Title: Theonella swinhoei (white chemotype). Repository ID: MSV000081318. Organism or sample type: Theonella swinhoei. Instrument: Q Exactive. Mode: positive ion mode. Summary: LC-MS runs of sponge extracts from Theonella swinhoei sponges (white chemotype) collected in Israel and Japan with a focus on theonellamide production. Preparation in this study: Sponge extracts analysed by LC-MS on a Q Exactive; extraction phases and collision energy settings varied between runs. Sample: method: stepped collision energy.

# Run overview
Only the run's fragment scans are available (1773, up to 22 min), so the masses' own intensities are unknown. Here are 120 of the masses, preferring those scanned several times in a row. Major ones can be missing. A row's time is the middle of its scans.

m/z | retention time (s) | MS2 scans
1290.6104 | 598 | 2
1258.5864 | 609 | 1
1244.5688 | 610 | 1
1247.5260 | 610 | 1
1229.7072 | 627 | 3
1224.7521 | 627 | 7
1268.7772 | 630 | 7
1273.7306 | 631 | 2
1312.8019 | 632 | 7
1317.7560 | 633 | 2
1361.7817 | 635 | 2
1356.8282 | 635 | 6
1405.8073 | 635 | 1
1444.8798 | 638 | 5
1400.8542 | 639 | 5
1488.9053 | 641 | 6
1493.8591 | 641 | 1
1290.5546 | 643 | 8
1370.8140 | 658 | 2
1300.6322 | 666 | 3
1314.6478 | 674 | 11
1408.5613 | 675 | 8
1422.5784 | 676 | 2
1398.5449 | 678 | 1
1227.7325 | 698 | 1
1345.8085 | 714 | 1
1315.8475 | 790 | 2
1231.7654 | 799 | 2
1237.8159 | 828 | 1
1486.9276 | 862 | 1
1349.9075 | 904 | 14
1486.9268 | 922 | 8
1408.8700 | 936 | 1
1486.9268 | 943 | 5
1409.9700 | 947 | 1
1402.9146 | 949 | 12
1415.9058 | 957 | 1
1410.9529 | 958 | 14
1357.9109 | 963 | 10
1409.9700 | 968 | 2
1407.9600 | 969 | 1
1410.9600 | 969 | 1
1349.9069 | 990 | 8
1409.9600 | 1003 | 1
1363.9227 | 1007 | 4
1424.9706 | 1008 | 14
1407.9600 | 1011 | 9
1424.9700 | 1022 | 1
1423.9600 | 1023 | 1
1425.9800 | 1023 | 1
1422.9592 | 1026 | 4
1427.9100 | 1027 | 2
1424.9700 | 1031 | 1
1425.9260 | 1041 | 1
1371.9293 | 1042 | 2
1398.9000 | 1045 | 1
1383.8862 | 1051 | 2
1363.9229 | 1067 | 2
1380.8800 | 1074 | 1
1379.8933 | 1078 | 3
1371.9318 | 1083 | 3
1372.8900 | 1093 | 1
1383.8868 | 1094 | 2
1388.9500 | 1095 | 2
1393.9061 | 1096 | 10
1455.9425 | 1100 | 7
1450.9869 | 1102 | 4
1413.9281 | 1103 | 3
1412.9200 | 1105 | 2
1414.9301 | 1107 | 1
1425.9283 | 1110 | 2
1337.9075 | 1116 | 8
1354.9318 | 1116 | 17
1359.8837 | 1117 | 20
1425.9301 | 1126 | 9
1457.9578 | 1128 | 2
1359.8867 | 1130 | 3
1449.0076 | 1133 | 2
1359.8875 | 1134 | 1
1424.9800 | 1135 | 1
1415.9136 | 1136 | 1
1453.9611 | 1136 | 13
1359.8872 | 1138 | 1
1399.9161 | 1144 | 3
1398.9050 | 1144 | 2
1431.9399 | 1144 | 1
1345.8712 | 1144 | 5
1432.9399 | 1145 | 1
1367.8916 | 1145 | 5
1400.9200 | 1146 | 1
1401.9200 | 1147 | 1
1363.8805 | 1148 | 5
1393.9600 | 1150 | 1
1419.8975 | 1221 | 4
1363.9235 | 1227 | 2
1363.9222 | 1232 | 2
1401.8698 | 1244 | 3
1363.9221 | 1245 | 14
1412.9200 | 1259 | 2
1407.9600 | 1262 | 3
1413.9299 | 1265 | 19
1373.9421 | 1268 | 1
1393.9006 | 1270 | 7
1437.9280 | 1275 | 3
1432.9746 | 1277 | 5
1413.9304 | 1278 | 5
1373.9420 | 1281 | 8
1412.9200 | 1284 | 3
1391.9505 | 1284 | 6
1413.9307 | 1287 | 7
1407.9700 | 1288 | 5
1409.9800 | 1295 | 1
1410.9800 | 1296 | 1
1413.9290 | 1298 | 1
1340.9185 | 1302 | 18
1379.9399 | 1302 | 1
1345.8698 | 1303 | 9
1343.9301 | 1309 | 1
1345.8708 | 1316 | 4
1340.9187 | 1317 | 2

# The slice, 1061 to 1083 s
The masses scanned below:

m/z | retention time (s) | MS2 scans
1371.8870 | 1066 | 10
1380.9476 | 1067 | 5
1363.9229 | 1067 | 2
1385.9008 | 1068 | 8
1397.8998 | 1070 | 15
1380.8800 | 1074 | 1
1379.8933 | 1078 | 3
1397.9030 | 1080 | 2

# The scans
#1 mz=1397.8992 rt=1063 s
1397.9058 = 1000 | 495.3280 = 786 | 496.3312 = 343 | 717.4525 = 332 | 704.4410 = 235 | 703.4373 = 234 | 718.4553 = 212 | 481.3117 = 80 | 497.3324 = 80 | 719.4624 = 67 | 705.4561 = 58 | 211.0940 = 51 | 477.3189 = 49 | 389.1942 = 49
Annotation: Tentatively swinholide B, COC1CC(C)OC(CCC(C)C(O)C(C)C2OC(=O)C=CC(C)=CCC(O)CC3C=CCC(CC(OC)C(C)C(O)CC(O)C(C)C(C(C)C(O)C(C)CCC4CC(OC)CC(C)O4)OC(=O)C=CC(C)=CCC(O)CC4C=CCC(CC(OC)CC(O)CC(O)C2C)O4)O3)C1 or a related isomer (C77H130O20, [M+Na]+).
Annotated peaks:
- 211.0940 C9H16NaO4+
- 389.1942 C20H30NaO6+
- 1397.9058 C77H130NaO20+ (precursor)

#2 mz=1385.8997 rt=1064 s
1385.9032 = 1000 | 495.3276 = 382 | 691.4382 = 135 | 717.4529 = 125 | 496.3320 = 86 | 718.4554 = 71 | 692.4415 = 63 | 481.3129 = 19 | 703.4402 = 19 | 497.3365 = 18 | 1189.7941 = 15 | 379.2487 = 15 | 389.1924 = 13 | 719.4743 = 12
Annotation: Best ion formula, uncertain: C76H130NaO20+. A better scan would help confirm this.

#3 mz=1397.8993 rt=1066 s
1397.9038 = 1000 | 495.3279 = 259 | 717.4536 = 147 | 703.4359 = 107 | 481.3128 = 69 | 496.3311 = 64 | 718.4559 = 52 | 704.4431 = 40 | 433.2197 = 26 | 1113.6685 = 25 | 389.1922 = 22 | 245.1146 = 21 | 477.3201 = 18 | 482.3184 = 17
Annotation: Tentatively swinholide B, COC1CC(C)OC(CCC(C)C(O)C(C)C2OC(=O)C=CC(C)=CCC(O)CC3C=CCC(CC(OC)C(C)C(O)CC(O)C(C)C(C(C)C(O)C(C)CCC4CC(OC)CC(C)O4)OC(=O)C=CC(C)=CCC(O)CC4C=CCC(CC(OC)CC(O)CC(O)C2C)O4)O3)C1 or a related isomer (C77H130O20, [M+Na]+).

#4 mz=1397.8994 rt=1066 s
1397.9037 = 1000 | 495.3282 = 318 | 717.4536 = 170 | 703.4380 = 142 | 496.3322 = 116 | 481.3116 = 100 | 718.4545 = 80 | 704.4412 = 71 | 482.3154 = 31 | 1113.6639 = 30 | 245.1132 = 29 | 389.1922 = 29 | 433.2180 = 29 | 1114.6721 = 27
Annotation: Tentatively swinholide B, COC1CC(C)OC(CCC(C)C(O)C(C)C2OC(=O)C=CC(C)=CCC(O)CC3C=CCC(CC(OC)C(C)C(O)CC(O)C(C)C(C(C)C(O)C(C)CCC4CC(OC)CC(C)O4)OC(=O)C=CC(C)=CCC(O)CC4C=CCC(CC(OC)CC(O)CC(O)C2C)O4)O3)C1 or a related isomer (C77H130O20, [M+Na]+).
Annotated peaks:
- 389.1922 C29H25O+
- 433.2180 C31H29O2+
- 1113.6639 C58H97O20+
- 1397.9037 C77H130NaO20+ (precursor)

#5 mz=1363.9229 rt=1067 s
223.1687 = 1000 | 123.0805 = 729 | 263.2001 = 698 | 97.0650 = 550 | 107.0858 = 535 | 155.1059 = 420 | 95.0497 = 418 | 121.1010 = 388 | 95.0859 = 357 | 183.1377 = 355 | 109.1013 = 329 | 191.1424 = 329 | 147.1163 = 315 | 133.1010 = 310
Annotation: Best ion formula, uncertain: C76H131O20+.
Annotated peaks:
- 95.0497 C6H7O+
- 95.0859 C7H11+
- 97.0650 C6H9O+
- 107.0858 C8H11+
- 109.1013 C8H13+

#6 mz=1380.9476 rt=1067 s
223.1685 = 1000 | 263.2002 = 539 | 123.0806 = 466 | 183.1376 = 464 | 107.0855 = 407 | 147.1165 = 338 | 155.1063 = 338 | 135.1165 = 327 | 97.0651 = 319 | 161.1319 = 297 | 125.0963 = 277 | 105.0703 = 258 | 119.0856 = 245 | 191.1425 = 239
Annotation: Best ion formula, uncertain: C76H134NO20+.
Annotated peaks:
- 97.0651 C6H9O+
- 105.0703 C8H9+
- 107.0855 C8H11+
- 119.0856 C9H11+

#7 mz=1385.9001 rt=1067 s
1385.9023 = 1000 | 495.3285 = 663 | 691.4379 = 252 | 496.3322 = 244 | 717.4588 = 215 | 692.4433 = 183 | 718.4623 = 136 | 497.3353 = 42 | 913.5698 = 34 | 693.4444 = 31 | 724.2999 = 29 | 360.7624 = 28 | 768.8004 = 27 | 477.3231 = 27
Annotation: Best ion formula, uncertain: C76H130NaO20+.
Annotated peaks:
- 477.3231 C28H45O6+
- 1385.9023 C76H130NaO20+ (precursor)

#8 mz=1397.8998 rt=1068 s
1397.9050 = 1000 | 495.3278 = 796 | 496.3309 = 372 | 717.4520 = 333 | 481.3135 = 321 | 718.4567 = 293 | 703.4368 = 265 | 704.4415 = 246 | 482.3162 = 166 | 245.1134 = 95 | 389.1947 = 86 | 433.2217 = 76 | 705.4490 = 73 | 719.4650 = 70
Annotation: Tentatively swinholide B, COC1CC(C)OC(CCC(C)C(O)C(C)C2OC(=O)C=CC(C)=CCC(O)CC3C=CCC(CC(OC)C(C)C(O)CC(O)C(C)C(C(C)C(O)C(C)CCC4CC(OC)CC(C)O4)OC(=O)C=CC(C)=CCC(O)CC4C=CCC(CC(OC)CC(O)CC(O)C2C)O4)O3)C1 or a related isomer (C77H130O20, [M+Na]+).

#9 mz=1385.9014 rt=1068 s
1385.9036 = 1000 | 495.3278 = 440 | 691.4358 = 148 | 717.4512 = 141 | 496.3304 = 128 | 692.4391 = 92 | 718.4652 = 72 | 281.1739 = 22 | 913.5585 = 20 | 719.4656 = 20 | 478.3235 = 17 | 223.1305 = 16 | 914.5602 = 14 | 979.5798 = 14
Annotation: Best ion formula, uncertain: C76H130NaO20+.

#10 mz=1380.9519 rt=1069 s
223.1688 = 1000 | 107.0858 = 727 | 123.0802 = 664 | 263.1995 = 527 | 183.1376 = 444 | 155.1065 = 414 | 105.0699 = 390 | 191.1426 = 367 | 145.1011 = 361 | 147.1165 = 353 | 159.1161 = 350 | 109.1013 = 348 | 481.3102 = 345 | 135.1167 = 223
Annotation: Best ion formula, uncertain: C76H134NO20+.
Annotated peaks:
- 105.0699 C8H9+
- 107.0858 C8H11+
- 109.1013 C8H13+
- 481.3102 C34H41O2+

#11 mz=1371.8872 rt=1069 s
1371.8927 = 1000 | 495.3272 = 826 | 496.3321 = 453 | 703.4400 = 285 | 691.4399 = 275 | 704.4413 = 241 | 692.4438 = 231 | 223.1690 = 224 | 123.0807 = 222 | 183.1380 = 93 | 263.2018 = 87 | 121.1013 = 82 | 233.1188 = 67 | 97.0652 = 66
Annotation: Low-mass fragments fit 97.0652 C6H9O+. Formula: undetermined. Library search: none.

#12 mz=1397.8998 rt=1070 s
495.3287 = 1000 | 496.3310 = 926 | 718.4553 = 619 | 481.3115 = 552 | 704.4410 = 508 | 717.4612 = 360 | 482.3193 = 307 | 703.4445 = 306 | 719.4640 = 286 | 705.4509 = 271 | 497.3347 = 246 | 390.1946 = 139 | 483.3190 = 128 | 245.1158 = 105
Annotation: Tentatively swinholide B, COC1CC(C)OC(CCC(C)C(O)C(C)C2OC(=O)C=CC(C)=CCC(O)CC3C=CCC(CC(OC)C(C)C(O)CC(O)C(C)C(C(C)C(O)C(C)CCC4CC(OC)CC(C)O4)OC(=O)C=CC(C)=CCC(O)CC4C=CCC(CC(OC)CC(O)CC(O)C2C)O4)O3)C1 or a related isomer (C77H130O20, [M+Na]+).
Annotated peaks:
- 245.1158 C13H18NaO3+
- 483.3190 C23H47O10+
- 496.3310 C33H45NaO2+•

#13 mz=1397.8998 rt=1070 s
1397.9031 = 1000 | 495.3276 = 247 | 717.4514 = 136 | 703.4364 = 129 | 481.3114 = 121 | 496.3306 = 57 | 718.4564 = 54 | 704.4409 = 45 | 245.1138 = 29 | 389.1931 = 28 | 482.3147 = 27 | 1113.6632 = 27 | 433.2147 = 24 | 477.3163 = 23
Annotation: Tentatively swinholide B, COC1CC(C)OC(CCC(C)C(O)C(C)C2OC(=O)C=CC(C)=CCC(O)CC3C=CCC(CC(OC)C(C)C(O)CC(O)C(C)C(C(C)C(O)C(C)CCC4CC(OC)CC(C)O4)OC(=O)C=CC(C)=CCC(O)CC4C=CCC(CC(OC)CC(O)CC(O)C2C)O4)O3)C1 or a related isomer (C77H130O20, [M+Na]+).

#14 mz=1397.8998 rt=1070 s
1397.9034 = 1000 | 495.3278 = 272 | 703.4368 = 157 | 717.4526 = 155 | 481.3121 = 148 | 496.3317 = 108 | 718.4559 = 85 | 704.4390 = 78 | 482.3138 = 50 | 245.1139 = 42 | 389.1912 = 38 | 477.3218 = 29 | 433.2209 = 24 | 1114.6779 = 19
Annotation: Tentatively swinholide B, COC1CC(C)OC(CCC(C)C(O)C(C)C2OC(=O)C=CC(C)=CCC(O)CC3C=CCC(CC(OC)C(C)C(O)CC(O)C(C)C(C(C)C(O)C(C)CCC4CC(OC)CC(C)O4)OC(=O)C=CC(C)=CCC(O)CC4C=CCC(CC(OC)CC(O)CC(O)C2C)O4)O3)C1 or a related isomer (C77H130O20, [M+Na]+).
Annotated peaks:
- 389.1912 C29H25O+
- 433.2209 C22H34NaO7+
- 481.3121 C34H41O2+
- 1397.9034 C77H130NaO20+ (precursor)

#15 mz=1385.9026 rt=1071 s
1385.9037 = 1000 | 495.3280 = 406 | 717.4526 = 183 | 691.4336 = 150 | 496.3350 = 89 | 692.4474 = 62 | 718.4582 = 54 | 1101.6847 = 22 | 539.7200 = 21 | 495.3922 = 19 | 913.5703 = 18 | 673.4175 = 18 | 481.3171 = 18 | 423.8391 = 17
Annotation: Best ion formula, uncertain: C76H130NaO20+.
Annotated peaks:
- 495.3922 C26H55O8+
- 1385.9037 C76H130NaO20+ (precursor)

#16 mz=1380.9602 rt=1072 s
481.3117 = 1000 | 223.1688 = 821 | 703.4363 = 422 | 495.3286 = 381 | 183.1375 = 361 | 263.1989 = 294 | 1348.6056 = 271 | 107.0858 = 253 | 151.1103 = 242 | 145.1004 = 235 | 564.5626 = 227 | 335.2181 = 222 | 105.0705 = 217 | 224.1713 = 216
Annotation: Low-mass fragments fit 107.0858 C8H11+, 105.0705 C8H9+. Formula: undetermined. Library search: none.

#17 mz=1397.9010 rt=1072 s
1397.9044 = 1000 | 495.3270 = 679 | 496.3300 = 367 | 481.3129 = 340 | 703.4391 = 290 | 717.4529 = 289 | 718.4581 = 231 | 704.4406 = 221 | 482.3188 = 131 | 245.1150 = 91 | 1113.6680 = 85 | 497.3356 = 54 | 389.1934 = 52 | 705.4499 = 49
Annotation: Tentatively swinholide B, COC1CC(C)OC(CCC(C)C(O)C(C)C2OC(=O)C=CC(C)=CCC(O)CC3C=CCC(CC(OC)C(C)C(O)CC(O)C(C)C(C(C)C(O)C(C)CCC4CC(OC)CC(C)O4)OC(=O)C=CC(C)=CCC(O)CC4C=CCC(CC(OC)CC(O)CC(O)C2C)O4)O3)C1 or a related isomer (C77H130O20, [M+Na]+).

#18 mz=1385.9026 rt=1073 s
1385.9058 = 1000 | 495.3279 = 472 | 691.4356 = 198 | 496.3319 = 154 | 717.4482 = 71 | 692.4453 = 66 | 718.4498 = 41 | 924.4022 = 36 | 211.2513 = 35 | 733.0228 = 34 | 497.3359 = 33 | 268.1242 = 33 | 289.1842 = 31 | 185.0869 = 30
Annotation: Best ion formula, uncertain: C76H130NaO20+.

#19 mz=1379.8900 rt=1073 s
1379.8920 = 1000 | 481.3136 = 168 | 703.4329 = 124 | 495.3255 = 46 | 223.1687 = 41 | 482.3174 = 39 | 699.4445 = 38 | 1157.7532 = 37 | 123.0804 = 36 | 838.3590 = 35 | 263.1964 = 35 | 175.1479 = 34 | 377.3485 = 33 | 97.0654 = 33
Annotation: Best ion formula, uncertain: C77H128NaO19+. This ion alone may not settle the call.
Annotated peaks:
- 97.0654 C6H9O+
- 1379.8920 C77H128NaO19+ (precursor)

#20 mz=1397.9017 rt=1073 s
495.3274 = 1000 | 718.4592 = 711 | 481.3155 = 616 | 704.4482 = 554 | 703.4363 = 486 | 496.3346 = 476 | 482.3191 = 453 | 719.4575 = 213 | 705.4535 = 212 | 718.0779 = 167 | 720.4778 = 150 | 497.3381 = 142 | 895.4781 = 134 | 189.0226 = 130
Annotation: Tentatively swinholide B, COC1CC(C)OC(CCC(C)C(O)C(C)C2OC(=O)C=CC(C)=CCC(O)CC3C=CCC(CC(OC)C(C)C(O)CC(O)C(C)C(C(C)C(O)C(C)CCC4CC(OC)CC(C)O4)OC(=O)C=CC(C)=CCC(O)CC4C=CCC(CC(OC)CC(O)CC(O)C2C)O4)O3)C1 or a related isomer (C77H130O20, [M+Na]+).

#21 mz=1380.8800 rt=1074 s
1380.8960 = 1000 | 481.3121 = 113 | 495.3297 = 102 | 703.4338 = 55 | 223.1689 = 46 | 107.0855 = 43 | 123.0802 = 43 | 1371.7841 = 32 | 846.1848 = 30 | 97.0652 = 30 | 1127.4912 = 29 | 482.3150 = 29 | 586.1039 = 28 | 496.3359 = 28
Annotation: Low-mass fragments fit 107.0855 C8H11+, 97.0652 C6H9O+. Formula: undetermined. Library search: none.

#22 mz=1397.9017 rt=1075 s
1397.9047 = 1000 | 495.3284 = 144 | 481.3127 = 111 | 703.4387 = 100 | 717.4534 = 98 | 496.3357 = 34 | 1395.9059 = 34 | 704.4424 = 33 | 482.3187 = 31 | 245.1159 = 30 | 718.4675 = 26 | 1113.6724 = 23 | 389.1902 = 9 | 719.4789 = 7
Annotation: Best ion formula, uncertain: C77H130NaO20+.
Possible structures for C77H130O20 [M+Na]+ (probability):
- COC1CC(C)OC(CCC(C)C(O)C(C)C2CC(O)CC(O)C(C)C(OC)CC3CC=CC(CC(O)CC=C(C)C=CC(=O)OC(C(C)CCC4CC(OC)CC(C)O4)C(C)C(O)C(C)C(O)CC(O)C(C)C(OC)CC4CC=CC(CC(O)CC=C(C)C=CC(=O)O2)O4)O3)C1 19%
- swinholide G, COC1CC(C)OC(CCC(C)C(O)C(C)C2CC(O)CC(O)C(C)C(OC)CC3CC=CC(CC(O)CC=C(C)C=CC(=O)OC(C(C)C(O)C(C)CCC4CC(OC)CC(C)O4)C(C)C(O)CC(O)C(C)C(OC)CC4CC=CC(CC(O)CC=C(C)C=CC(=O)O2)O4)O3)C1 11%
- swinholide B, COC1CC(C)OC(CCC(C)C(O)C(C)C2OC(=O)C=CC(C)=CCC(O)CC3C=CCC(CC(OC)C(C)C(O)CC(O)C(C)C(C(C)C(O)C(C)CCC4CC(OC)CC(C)O4)OC(=O)C=CC(C)=CCC(O)CC4C=CCC(CC(OC)CC(O)CC(O)C2C)O4)O3)C1 11%
- Swinholide C/G, COC1CC(C)OC(CCC(C)C(O)C(C)C2OC(=O)C=CC(C)=CCC(O)CC3C=CCC(CC(OC)C(C)C(O)CC(O)C(C)C(C(C)C(O)C(C)CCC4CC(O)CC(C)O4)OC(=O)C=CC(C)=CCC(O)CC4C=CCC(CC(OC)C(C)C(O)CC(O)C2C)O4)O3)C1 8%
- swinholide D, COC1CC(C)OC(CCC(C)C(O)C(C)C2OC(=O)C=CC(C)=CCC(O)CC3C=CCC(CC(OC)C(C)C(O)CC(O)C(C)C(C(C)C(O)C(C)CCC4CC(OC)CC(C)O4)OC(=O)C=CC(C)=CCC(O)CC4C=CCC(CC(O)C(C)C(O)CC(O)C2C)O4)O3)C1 4%
- other 47%
Annotated peaks:
- 245.1159 C13H18NaO3+
- 481.3127 C34H41O2+
- 496.3357 C35H44O2+•
- 1397.9047 C77H130NaO20+ (precursor)

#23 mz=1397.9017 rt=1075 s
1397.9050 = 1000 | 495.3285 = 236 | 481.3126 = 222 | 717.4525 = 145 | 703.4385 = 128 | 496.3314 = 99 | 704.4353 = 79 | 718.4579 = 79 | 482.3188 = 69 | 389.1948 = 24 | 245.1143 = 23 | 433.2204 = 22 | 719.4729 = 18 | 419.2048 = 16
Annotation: Best ion formula, uncertain: C77H130NaO20+.
Possible structures for C77H130O20 [M+Na]+ (probability):
- COC1CC(C)OC(CCC(C)C(O)C(C)C2CC(O)CC(O)C(C)C(OC)CC3CC=CC(CC(O)CC=C(C)C=CC(=O)OC(C(C)CCC4CC(OC)CC(C)O4)C(C)C(O)C(C)C(O)CC(O)C(C)C(OC)CC4CC=CC(CC(O)CC=C(C)C=CC(=O)O2)O4)O3)C1 19%
- swinholide G, COC1CC(C)OC(CCC(C)C(O)C(C)C2CC(O)CC(O)C(C)C(OC)CC3CC=CC(CC(O)CC=C(C)C=CC(=O)OC(C(C)C(O)C(C)CCC4CC(OC)CC(C)O4)C(C)C(O)CC(O)C(C)C(OC)CC4CC=CC(CC(O)CC=C(C)C=CC(=O)O2)O4)O3)C1 11%
- swinholide B, COC1CC(C)OC(CCC(C)C(O)C(C)C2OC(=O)C=CC(C)=CCC(O)CC3C=CCC(CC(OC)C(C)C(O)CC(O)C(C)C(C(C)C(O)C(C)CCC4CC(OC)CC(C)O4)OC(=O)C=CC(C)=CCC(O)CC4C=CCC(CC(OC)CC(O)CC(O)C2C)O4)O3)C1 11%
- Swinholide C/G, COC1CC(C)OC(CCC(C)C(O)C(C)C2OC(=O)C=CC(C)=CCC(O)CC3C=CCC(CC(OC)C(C)C(O)CC(O)C(C)C(C(C)C(O)C(C)CCC4CC(O)CC(C)O4)OC(=O)C=CC(C)=CCC(O)CC4C=CCC(CC(OC)C(C)C(O)CC(O)C2C)O4)O3)C1 8%
- swinholide D, COC1CC(C)OC(CCC(C)C(O)C(C)C2OC(=O)C=CC(C)=CCC(O)CC3C=CCC(CC(OC)C(C)C(O)CC(O)C(C)C(C(C)C(O)C(C)CCC4CC(OC)CC(C)O4)OC(=O)C=CC(C)=CCC(O)CC4C=CCC(CC(O)C(C)C(O)CC(O)C2C)O4)O3)C1 4%
- other 47%
Annotated peaks:
- 389.1948 C20H30NaO6+
- 419.2048 C21H32NaO7+
- 433.2204 C22H34NaO7+
- 481.3126 C34H41O2+
- 1397.9050 C77H130NaO20+ (precursor)

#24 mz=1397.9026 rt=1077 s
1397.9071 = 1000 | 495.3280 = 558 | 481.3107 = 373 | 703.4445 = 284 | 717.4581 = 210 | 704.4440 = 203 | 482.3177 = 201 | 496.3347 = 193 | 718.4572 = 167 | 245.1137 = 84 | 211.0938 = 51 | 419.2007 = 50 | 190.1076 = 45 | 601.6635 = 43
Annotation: Tentatively swinholide B, COC1CC(C)OC(CCC(C)C(O)C(C)C2OC(=O)C=CC(C)=CCC(O)CC3C=CCC(CC(OC)C(C)C(O)CC(O)C(C)C(C(C)C(O)C(C)CCC4CC(OC)CC(C)O4)OC(=O)C=CC(C)=CCC(O)CC4C=CCC(CC(OC)CC(O)CC(O)C2C)O4)O3)C1 or a related isomer (C77H130O20, [M+Na]+).
Annotated peaks:
- 482.3177 C32H43NaO2+•
- 1397.9071 C77H130NaO20+ (precursor)

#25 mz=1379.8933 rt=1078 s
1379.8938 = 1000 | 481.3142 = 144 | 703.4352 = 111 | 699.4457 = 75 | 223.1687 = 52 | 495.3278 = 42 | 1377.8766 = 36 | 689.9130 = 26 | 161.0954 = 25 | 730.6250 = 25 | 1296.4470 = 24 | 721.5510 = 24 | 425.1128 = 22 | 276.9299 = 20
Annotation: Best ion formula, uncertain: C77H128NaO19+. This ion alone may not settle the call.

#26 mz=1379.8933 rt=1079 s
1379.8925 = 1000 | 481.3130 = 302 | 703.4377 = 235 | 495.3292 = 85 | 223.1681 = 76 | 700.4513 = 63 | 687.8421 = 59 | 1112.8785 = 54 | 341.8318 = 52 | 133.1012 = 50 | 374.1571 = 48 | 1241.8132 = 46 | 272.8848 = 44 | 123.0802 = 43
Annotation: Best ion formula, uncertain: C77H128NaO19+. This ion alone may not settle the call.
Annotated peaks:
- 481.3130 C34H41O2+
- 1241.8132 C74H113O15+
- 1379.8925 C77H128NaO19+ (precursor)

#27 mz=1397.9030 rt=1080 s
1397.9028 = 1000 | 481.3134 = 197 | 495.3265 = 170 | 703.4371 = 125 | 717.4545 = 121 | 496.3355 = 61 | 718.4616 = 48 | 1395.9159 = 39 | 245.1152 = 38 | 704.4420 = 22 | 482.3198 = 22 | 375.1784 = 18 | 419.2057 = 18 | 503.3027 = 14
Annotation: Best ion formula, uncertain: C77H130NaO20+.
Possible structures for C77H130O20 [M+Na]+ (probability):
- COC1CC(C)OC(CCC(C)C(O)C(C)C2CC(O)CC(O)C(C)C(OC)CC3CC=CC(CC(O)CC=C(C)C=CC(=O)OC(C(C)CCC4CC(OC)CC(C)O4)C(C)C(O)C(C)C(O)CC(O)C(C)C(OC)CC4CC=CC(CC(O)CC=C(C)C=CC(=O)O2)O4)O3)C1 19%
- swinholide G, COC1CC(C)OC(CCC(C)C(O)C(C)C2CC(O)CC(O)C(C)C(OC)CC3CC=CC(CC(O)CC=C(C)C=CC(=O)OC(C(C)C(O)C(C)CCC4CC(OC)CC(C)O4)C(C)C(O)CC(O)C(C)C(OC)CC4CC=CC(CC(O)CC=C(C)C=CC(=O)O2)O4)O3)C1 11%
- swinholide B, COC1CC(C)OC(CCC(C)C(O)C(C)C2OC(=O)C=CC(C)=CCC(O)CC3C=CCC(CC(OC)C(C)C(O)CC(O)C(C)C(C(C)C(O)C(C)CCC4CC(OC)CC(C)O4)OC(=O)C=CC(C)=CCC(O)CC4C=CCC(CC(OC)CC(O)CC(O)C2C)O4)O3)C1 11%
- Swinholide C/G, COC1CC(C)OC(CCC(C)C(O)C(C)C2OC(=O)C=CC(C)=CCC(O)CC3C=CCC(CC(OC)C(C)C(O)CC(O)C(C)C(C(C)C(O)C(C)CCC4CC(O)CC(C)O4)OC(=O)C=CC(C)=CCC(O)CC4C=CCC(CC(OC)C(C)C(O)CC(O)C2C)O4)O3)C1 8%
- swinholide D, COC1CC(C)OC(CCC(C)C(O)C(C)C2OC(=O)C=CC(C)=CCC(O)CC3C=CCC(CC(OC)C(C)C(O)CC(O)C(C)C(C(C)C(O)C(C)CCC4CC(OC)CC(C)O4)OC(=O)C=CC(C)=CCC(O)CC4C=CCC(CC(O)C(C)C(O)CC(O)C2C)O4)O3)C1 4%
- other 47%
Annotated peaks:
- 245.1152 C13H18NaO3+
- 375.1784 C19H28NaO6+
- 419.2057 C21H32NaO7+
- 482.3198 C34H42O2+•
- 496.3355 C35H44O2+•
- 503.3027 C29H43O7+
- 1397.9028 C77H130NaO20+ (precursor)

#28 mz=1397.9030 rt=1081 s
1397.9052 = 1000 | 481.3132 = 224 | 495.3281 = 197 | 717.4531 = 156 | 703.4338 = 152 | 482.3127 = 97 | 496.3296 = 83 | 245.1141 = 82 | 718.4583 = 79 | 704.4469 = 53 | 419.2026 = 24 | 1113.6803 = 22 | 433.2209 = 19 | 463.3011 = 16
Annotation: Tentatively swinholide B, COC1CC(C)OC(CCC(C)C(O)C(C)C2OC(=O)C=CC(C)=CCC(O)CC3C=CCC(CC(OC)C(C)C(O)CC(O)C(C)C(C(C)C(O)C(C)CCC4CC(OC)CC(C)O4)OC(=O)C=CC(C)=CCC(O)CC4C=CCC(CC(OC)CC(O)CC(O)C2C)O4)O3)C1 or a related isomer (C77H130O20, [M+Na]+).

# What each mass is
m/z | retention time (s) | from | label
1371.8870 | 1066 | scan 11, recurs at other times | unassigned (perhaps background, or a peak's tail)
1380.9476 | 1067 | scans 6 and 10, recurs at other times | tentatively C76H134NO20+ (perhaps background, or a peak's tail)
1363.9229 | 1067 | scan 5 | tentatively C76H131O20+
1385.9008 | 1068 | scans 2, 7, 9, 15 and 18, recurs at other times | tentatively C76H130NaO20+ (perhaps background, or a peak's tail)
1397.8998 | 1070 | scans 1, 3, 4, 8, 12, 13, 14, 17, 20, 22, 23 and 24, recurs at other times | tentatively swinholide B or an isomer, C77H130O20 [M+Na]+ (perhaps background, or a peak's tail)
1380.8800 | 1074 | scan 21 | unassigned
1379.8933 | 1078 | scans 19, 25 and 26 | tentatively C77H128NaO19+
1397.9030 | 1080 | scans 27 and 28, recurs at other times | tentatively swinholide B or an isomer, C77H130O20 [M+Na]+ (perhaps background, or a peak's tail)